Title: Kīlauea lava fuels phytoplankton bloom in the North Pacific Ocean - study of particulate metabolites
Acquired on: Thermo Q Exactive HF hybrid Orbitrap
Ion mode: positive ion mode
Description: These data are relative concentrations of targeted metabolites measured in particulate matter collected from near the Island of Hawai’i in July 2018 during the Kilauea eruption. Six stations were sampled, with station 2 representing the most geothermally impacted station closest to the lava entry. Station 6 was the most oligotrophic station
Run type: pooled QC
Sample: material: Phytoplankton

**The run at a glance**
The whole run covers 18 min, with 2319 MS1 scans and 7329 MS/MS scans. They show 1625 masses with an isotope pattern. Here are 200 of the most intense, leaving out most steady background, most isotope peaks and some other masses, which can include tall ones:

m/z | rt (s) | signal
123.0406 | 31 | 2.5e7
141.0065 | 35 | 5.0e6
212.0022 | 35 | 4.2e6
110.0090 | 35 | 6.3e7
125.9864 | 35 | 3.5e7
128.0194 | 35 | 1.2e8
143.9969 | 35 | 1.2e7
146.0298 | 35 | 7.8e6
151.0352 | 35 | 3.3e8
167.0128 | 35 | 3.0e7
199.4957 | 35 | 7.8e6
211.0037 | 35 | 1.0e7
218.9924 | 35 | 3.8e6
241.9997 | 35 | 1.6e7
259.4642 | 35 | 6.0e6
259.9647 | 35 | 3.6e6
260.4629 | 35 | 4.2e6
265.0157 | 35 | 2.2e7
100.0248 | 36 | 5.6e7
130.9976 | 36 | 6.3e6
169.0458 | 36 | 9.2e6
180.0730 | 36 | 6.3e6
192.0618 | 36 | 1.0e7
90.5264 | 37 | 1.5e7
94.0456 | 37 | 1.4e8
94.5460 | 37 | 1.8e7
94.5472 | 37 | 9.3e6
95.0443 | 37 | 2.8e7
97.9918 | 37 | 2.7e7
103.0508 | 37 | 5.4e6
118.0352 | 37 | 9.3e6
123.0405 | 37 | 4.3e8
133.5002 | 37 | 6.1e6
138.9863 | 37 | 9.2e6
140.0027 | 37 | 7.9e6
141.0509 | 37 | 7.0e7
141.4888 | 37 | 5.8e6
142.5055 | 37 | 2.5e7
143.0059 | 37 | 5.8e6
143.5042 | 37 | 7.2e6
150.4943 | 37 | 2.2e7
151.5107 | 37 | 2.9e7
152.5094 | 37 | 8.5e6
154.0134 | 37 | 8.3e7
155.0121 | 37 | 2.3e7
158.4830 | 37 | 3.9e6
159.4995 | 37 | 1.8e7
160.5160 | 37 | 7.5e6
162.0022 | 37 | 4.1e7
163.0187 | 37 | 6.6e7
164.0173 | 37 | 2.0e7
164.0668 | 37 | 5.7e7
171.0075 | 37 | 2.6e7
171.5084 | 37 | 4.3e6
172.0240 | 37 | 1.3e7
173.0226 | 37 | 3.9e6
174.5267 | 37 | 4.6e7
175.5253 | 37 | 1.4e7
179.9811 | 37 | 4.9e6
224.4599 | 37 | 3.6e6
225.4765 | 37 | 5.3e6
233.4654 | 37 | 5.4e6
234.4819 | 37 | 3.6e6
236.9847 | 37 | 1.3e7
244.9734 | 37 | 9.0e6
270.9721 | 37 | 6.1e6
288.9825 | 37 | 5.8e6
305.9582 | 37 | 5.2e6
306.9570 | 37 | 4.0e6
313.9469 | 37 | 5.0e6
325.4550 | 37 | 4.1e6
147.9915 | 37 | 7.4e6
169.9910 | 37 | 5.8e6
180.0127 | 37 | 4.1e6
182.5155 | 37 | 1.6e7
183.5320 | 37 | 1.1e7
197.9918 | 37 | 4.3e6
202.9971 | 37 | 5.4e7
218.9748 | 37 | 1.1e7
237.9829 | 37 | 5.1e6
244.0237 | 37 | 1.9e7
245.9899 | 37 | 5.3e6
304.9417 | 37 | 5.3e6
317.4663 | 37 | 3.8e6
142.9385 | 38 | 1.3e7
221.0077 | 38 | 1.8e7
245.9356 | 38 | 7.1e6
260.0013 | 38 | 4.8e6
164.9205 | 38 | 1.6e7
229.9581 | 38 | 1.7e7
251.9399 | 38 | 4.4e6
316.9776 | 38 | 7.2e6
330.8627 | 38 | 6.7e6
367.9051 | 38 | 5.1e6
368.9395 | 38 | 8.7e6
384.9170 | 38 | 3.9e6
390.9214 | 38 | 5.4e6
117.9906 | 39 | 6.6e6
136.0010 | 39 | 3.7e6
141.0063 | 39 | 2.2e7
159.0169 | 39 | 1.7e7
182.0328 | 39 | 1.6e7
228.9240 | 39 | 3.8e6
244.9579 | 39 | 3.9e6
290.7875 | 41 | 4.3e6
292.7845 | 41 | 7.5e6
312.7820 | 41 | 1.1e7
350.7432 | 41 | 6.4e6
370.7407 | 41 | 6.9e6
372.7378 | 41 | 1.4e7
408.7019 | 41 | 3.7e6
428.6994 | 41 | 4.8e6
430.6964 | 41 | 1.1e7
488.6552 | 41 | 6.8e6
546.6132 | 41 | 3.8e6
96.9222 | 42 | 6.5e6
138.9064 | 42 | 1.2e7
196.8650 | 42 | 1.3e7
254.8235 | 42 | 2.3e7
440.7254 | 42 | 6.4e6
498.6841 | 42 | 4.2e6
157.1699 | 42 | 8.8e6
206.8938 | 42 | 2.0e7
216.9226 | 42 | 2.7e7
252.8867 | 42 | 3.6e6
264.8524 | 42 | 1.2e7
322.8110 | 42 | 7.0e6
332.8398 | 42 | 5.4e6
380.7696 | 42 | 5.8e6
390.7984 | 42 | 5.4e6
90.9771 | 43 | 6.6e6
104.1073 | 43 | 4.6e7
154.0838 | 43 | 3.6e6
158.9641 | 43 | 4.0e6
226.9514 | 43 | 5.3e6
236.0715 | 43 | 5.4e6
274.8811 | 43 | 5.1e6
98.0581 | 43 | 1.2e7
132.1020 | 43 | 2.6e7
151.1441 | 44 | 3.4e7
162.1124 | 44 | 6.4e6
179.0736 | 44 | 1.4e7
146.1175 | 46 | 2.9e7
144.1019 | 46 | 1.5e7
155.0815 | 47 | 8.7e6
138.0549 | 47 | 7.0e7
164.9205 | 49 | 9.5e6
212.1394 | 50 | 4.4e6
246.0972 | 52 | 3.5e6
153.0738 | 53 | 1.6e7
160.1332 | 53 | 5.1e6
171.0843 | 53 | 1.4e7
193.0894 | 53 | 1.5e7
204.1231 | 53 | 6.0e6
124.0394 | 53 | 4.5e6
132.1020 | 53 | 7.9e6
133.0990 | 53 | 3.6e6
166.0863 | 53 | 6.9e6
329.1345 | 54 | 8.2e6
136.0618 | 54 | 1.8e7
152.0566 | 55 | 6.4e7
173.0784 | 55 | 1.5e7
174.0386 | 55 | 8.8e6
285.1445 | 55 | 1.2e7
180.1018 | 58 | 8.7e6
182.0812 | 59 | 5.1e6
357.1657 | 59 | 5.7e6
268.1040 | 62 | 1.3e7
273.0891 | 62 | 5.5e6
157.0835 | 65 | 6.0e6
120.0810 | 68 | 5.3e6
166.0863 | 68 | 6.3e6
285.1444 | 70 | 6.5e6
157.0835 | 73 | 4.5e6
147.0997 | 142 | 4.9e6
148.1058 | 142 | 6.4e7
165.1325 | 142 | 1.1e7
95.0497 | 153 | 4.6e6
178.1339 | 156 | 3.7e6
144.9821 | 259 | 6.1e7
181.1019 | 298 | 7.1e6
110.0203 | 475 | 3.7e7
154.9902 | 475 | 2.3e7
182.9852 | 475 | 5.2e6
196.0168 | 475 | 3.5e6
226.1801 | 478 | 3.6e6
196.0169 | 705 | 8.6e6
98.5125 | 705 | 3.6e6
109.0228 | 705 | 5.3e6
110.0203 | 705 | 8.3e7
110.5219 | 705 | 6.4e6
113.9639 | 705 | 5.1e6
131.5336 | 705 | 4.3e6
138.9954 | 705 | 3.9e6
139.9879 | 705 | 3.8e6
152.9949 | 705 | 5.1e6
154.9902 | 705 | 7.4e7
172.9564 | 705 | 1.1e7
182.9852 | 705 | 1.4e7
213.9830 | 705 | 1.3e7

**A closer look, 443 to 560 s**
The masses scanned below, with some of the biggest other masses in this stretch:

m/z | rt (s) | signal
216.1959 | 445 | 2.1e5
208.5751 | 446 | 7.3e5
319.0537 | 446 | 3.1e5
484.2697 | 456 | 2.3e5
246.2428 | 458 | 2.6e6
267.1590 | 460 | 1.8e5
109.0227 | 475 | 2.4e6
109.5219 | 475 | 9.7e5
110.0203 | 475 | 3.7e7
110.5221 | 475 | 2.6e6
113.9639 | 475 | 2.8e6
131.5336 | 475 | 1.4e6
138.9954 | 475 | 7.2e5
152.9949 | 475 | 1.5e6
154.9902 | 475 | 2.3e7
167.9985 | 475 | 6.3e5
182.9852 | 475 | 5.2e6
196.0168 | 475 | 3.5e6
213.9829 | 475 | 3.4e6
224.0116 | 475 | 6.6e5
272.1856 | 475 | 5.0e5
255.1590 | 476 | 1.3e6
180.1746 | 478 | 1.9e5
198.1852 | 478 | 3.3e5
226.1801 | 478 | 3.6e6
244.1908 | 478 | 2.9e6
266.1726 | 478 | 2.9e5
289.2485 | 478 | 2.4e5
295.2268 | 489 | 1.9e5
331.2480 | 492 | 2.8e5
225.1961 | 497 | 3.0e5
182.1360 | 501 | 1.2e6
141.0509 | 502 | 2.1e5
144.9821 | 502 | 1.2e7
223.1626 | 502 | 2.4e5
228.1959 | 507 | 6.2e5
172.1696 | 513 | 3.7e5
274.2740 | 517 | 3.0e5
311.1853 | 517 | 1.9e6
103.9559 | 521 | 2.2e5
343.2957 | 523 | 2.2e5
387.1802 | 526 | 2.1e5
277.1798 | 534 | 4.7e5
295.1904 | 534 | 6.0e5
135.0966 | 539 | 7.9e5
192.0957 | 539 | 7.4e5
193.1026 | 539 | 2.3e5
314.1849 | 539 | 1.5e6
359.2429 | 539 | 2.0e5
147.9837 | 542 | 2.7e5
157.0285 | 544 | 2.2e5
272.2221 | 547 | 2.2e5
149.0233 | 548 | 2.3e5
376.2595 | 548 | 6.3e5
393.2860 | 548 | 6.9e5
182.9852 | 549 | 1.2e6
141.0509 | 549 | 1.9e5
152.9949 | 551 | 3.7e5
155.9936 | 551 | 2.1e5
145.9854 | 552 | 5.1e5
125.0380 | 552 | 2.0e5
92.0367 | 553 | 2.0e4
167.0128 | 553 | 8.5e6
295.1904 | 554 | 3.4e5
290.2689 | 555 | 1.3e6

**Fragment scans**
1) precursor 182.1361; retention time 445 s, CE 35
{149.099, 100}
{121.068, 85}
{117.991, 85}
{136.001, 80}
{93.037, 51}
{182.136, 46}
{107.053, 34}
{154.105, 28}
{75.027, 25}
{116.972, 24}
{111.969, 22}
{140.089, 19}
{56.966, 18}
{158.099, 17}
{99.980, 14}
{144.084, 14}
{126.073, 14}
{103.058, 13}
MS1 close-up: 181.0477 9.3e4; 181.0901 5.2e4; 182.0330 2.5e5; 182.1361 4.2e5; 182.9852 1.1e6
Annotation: Neutral losses: C2H4 to 154.105, C3H6 to 140.089, C4H8 to 126.073. No confident formula. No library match.

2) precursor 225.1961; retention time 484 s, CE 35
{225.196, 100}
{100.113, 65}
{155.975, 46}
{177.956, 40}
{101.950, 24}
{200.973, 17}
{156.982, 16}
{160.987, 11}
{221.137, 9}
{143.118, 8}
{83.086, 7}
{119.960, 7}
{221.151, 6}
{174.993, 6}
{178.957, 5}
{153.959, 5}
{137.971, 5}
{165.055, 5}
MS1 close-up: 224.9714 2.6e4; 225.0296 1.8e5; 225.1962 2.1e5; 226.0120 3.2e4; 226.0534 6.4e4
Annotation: [M+H]+ of C13H24N2O; best candidate, uncertain: Dicyclohexylurea, O=C(NC1CCCCC1)NC1CCCCC1. The spectrum may be mixed.

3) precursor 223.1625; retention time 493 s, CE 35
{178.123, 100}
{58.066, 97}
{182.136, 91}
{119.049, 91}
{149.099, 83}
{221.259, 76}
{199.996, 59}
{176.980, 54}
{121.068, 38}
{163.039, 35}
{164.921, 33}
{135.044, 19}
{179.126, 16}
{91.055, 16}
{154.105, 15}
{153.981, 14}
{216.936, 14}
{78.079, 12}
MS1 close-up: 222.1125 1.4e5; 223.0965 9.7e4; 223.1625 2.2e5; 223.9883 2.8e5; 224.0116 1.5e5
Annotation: No confident formula. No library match.

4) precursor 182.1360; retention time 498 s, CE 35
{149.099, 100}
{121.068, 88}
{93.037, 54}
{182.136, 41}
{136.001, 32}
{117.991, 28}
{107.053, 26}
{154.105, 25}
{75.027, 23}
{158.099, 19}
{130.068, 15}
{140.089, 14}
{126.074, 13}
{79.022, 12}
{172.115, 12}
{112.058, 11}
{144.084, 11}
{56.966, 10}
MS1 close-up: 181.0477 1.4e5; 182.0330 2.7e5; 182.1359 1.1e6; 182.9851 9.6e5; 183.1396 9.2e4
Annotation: Neutral losses: C2H4 to 154.105, C3H6 to 140.089, C4H8 to 126.074. No confident formula. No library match.

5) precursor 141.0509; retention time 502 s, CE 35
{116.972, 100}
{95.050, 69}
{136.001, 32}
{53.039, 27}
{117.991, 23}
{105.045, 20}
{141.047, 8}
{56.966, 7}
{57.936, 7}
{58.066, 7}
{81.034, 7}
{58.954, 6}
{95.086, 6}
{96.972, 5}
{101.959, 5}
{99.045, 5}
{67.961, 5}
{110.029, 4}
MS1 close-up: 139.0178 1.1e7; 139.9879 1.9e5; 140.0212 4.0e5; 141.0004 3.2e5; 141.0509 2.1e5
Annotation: No confident formula. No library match. The spectrum may be mixed.

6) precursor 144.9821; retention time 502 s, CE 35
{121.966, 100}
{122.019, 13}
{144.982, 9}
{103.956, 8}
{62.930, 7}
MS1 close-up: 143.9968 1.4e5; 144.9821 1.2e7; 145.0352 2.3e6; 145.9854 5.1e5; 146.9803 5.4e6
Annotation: Reads as inorganic or metal-containing ion.

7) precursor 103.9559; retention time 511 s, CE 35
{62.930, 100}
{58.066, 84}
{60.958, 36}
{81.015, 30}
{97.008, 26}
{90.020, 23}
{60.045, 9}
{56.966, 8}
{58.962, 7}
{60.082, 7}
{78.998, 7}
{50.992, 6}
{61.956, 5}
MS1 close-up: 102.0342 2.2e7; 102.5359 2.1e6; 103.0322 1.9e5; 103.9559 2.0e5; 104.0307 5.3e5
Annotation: No confident formula. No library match. The spectrum may be mixed.

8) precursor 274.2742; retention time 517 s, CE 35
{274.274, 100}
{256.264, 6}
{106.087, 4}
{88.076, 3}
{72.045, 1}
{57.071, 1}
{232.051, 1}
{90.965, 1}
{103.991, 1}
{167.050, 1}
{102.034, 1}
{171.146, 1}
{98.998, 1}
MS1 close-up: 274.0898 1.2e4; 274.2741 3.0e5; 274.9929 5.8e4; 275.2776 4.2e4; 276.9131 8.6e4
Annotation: Likely formula C16H35NO2 ([M+H]+, ion C16H36NO2+).
Annotated peaks:
- m/z 274.274 C16H36NO2+ (precursor)
- m/z 256.264 C16H34NO+
- m/z 106.087 C4H12NO2+
- m/z 88.076 C4H10NO+
- m/z 72.045 C3H6NO+
- m/z 57.071 C4H9+
Ranked candidates:
- Lauryldiethanolamine, CCCCCCCCCCCCN(CCO)CCO as [M+H]+ (23%)
- Palmitic acid, CCCCCCCCCCCCCCCC(=O)O as [M+NH4]+ (14%)
- none of these (63%)

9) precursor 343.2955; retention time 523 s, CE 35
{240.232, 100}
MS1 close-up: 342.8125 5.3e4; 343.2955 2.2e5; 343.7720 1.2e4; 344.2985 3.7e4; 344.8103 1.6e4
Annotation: The ion is C19H39N2O3+.
Annotated peaks:
- m/z 240.232 C15H30NO+

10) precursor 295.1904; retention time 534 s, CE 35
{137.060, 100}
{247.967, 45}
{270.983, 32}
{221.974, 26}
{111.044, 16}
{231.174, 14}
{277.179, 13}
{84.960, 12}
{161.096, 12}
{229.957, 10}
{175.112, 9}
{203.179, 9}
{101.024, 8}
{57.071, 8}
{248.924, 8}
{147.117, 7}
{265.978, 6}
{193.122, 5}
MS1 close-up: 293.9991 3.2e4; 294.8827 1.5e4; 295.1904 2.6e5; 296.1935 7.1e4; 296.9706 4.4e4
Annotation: The ion is C17H27O4+.
Annotated peaks:
- m/z 231.174 C16H23O+
- m/z 203.179 C15H23+
- m/z 193.122 C12H17O2+
- m/z 175.112 C12H15O+
- m/z 161.096 C11H13O+
- m/z 147.117 C11H15+
- m/z 137.060 C8H9O2+
- m/z 111.044 C6H7O2+
- m/z 101.024 C4H5O3+
- m/z 57.071 C4H9+

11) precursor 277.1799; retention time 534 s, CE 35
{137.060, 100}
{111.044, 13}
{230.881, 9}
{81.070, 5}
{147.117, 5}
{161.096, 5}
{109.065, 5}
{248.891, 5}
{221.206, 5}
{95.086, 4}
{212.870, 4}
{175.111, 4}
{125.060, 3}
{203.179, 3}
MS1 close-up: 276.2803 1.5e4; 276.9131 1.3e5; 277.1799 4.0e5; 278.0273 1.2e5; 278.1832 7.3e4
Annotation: The ion is C17H25O3+.
Annotated peaks:
- m/z 161.096 C11H13O+
- m/z 147.117 C11H15+
- m/z 137.060 C8H9O2+
- m/z 111.044 C6H7O2+
- m/z 109.065 C7H9O+
- m/z 95.086 C7H11+
- m/z 81.070 C6H9+

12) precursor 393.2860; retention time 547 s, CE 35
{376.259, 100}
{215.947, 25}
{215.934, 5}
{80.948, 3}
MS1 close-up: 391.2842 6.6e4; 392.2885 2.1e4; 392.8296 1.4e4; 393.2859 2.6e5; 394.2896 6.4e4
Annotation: The ion is C21H37N4O3+. This ion alone may not settle the call.
Annotated peaks:
- m/z 376.259 C21H34N3O3+

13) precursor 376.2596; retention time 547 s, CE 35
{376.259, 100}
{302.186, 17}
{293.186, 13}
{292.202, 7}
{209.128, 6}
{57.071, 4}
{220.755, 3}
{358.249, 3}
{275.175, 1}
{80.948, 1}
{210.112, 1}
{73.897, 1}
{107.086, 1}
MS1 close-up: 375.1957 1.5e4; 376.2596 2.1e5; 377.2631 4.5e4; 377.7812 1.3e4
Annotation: Comes out with scan 12, which has this ion among its fragments, so it may be a piece broken off in the ion source. Without that clue: The ion is C21H34N3O3+. Likely class: Benzene and substituted derivatives.
Annotated peaks:
- m/z 376.259 C21H34N3O3+ (precursor)
- m/z 358.249 C21H32N3O2+
- m/z 302.186 C17H24N3O2+
- m/z 293.186 C16H25N2O3+
- m/z 292.202 C16H26N3O2+
- m/z 275.175 C16H23N2O2+
- m/z 209.128 C11H17N2O2+
- m/z 57.071 C4H9+

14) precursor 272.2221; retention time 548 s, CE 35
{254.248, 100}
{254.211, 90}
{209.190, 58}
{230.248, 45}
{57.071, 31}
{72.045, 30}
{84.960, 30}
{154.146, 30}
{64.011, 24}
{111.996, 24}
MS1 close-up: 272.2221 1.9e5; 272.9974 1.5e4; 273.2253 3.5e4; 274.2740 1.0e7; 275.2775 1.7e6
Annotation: The ion is C15H30NO3+.

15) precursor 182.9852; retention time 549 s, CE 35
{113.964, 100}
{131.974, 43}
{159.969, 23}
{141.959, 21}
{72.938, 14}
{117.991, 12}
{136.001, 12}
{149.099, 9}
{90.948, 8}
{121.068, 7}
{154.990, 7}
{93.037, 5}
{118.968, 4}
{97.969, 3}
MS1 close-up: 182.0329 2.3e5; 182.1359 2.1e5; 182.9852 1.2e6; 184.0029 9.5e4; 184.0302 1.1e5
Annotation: Reads as inorganic or metal-containing ion.

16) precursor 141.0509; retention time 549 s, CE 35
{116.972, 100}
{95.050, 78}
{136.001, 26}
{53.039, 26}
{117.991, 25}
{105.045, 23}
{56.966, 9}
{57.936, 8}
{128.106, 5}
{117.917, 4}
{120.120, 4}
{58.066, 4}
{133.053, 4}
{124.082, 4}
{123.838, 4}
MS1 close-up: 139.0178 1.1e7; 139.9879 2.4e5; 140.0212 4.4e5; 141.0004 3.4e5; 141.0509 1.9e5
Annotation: No confident formula. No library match. The spectrum may be mixed.

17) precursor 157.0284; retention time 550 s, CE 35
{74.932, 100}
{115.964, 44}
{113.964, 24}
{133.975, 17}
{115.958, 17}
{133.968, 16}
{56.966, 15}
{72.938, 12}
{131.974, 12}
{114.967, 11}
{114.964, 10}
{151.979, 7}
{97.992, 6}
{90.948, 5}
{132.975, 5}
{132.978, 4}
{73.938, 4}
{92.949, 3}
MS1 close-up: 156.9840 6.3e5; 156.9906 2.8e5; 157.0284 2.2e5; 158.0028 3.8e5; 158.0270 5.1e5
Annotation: Reads as inorganic or metal-containing ion. The spectrum may be mixed.

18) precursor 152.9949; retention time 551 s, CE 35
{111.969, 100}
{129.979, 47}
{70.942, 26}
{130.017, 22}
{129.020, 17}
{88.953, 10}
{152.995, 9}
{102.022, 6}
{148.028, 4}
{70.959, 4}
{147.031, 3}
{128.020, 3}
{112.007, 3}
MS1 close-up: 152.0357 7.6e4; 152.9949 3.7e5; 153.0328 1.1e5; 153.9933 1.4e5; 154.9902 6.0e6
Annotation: Reads as inorganic or metal-containing ion. A better scan would help confirm this.

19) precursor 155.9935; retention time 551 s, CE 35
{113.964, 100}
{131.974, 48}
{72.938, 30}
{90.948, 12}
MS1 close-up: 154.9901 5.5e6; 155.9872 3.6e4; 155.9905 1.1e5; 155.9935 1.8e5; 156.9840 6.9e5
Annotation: Reads as inorganic or metal-containing ion.

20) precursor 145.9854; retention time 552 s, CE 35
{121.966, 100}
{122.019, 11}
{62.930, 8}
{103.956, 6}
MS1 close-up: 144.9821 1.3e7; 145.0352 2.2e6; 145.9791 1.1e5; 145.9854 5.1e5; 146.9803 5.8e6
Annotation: Reads as inorganic or metal-containing ion.

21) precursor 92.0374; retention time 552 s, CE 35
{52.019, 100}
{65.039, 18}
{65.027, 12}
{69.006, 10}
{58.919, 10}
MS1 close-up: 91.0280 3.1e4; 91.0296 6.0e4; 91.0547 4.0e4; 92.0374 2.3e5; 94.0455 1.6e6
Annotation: Neutral losses: HCN to 65.027. No confident formula. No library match.

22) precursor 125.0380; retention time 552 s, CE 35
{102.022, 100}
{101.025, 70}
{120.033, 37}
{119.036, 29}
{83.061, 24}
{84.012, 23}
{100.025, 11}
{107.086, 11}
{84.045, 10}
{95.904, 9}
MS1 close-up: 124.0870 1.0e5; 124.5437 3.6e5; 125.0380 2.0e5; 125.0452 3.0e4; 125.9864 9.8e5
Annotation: No confident formula. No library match. The spectrum may be mixed.

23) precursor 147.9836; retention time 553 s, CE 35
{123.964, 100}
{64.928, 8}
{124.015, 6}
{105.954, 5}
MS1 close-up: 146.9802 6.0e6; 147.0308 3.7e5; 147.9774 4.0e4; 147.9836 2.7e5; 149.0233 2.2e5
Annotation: Reads as inorganic or metal-containing ion.

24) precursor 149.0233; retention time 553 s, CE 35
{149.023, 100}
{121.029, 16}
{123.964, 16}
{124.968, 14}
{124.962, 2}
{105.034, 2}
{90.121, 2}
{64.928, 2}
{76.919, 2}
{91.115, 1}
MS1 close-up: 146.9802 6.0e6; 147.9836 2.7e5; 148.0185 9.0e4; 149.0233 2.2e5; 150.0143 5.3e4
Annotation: Ion formula probably C8H5O3+.

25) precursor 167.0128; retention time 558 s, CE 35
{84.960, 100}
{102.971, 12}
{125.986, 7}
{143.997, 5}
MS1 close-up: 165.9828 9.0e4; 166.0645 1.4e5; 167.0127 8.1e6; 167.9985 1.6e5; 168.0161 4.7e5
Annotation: Probably not a sample metabolite as such: calcium adduct ion, CaC5H7N2O2+.

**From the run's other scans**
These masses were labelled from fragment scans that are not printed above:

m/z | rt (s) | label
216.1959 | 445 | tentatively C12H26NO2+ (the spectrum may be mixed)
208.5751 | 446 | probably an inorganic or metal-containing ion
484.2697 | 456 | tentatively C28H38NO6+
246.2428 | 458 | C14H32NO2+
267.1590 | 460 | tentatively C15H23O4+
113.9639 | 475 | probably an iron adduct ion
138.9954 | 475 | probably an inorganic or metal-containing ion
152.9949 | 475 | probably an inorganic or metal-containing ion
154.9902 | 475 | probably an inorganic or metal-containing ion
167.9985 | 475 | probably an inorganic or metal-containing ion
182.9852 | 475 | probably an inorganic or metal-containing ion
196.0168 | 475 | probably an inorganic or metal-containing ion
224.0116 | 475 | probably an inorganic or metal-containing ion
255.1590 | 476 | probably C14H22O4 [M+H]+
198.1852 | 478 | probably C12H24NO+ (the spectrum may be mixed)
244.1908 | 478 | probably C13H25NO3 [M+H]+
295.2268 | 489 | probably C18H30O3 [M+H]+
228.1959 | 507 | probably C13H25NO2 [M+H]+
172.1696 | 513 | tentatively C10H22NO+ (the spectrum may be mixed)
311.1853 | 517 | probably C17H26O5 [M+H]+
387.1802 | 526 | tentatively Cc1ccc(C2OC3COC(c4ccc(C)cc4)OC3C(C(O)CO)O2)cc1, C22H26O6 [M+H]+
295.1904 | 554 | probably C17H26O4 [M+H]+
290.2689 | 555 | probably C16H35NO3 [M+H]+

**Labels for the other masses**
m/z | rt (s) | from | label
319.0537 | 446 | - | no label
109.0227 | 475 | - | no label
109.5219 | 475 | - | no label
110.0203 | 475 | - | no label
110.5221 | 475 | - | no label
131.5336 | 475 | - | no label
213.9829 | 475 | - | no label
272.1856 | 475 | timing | probably [M+NH4]+ of the molecule that gives 255.1590 (C14H22O4)
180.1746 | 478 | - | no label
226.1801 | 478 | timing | probably [M+H-H2O]+ of the molecule that gives 244.1908 (C13H25NO3)
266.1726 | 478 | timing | probably [M+Na]+ of the molecule that gives 244.1908 (C13H25NO3)
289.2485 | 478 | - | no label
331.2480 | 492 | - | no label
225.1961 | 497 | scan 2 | tentatively Dicyclohexylurea, C13H24N2O [M+H]+ (the spectrum may be mixed), usually a lab contaminant
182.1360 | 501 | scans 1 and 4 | no label
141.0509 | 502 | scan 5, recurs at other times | no label (perhaps background, or a peak's tail)
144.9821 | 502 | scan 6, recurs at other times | probably an inorganic or metal-containing ion (perhaps background, or a peak's tail)
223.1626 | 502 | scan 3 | no label
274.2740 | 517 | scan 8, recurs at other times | probably C16H35NO2 [M+H]+ (perhaps background, or a peak's tail)
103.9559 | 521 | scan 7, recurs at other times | no label (perhaps background, or a peak's tail)
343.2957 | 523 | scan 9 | C19H39N2O3+
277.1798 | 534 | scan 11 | C17H25O3+
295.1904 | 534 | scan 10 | C17H27O4+
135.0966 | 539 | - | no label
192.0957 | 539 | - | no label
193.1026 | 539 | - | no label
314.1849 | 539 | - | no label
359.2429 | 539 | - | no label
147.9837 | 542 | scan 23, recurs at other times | probably an inorganic or metal-containing ion (perhaps background, or a peak's tail)
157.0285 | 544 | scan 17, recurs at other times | probably an inorganic or metal-containing ion (perhaps background, or a peak's tail)
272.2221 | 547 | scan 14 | probably C15H30NO3+
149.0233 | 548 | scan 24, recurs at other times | tentatively C8H5O3+ (perhaps background, or a peak's tail)
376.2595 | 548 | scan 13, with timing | C21H34N3O3+, probably an in-source fragment of the molecule that gives 393.2860 (C21H37N4O3+)
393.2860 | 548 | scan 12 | probably C21H37N4O3+
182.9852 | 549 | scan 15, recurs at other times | probably an inorganic or metal-containing ion (perhaps background, or a peak's tail)
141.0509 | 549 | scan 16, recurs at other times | no label (perhaps background, or a peak's tail)
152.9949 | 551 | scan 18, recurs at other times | probably an inorganic or metal-containing ion (perhaps background, or a peak's tail)
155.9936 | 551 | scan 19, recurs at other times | probably an inorganic or metal-containing ion (perhaps background, or a peak's tail)
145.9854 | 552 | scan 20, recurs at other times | probably an inorganic or metal-containing ion (perhaps background, or a peak's tail)
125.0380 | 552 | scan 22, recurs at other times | no label (perhaps background, or a peak's tail)
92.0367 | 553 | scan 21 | no label
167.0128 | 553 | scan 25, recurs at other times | probably a calcium adduct ion (perhaps background, or a peak's tail)

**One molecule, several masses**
- At 476 s, 2 masses probably come from one molecule, C14H22O4: 255.1590 [M+H]+ and 272.1856 [M+NH4]+.
- At 478 s, 3 masses probably come from one molecule, C13H25NO3: 244.1908 [M+H]+, 266.1726 [M+Na]+ and 226.1801 [M+H-H2O]+.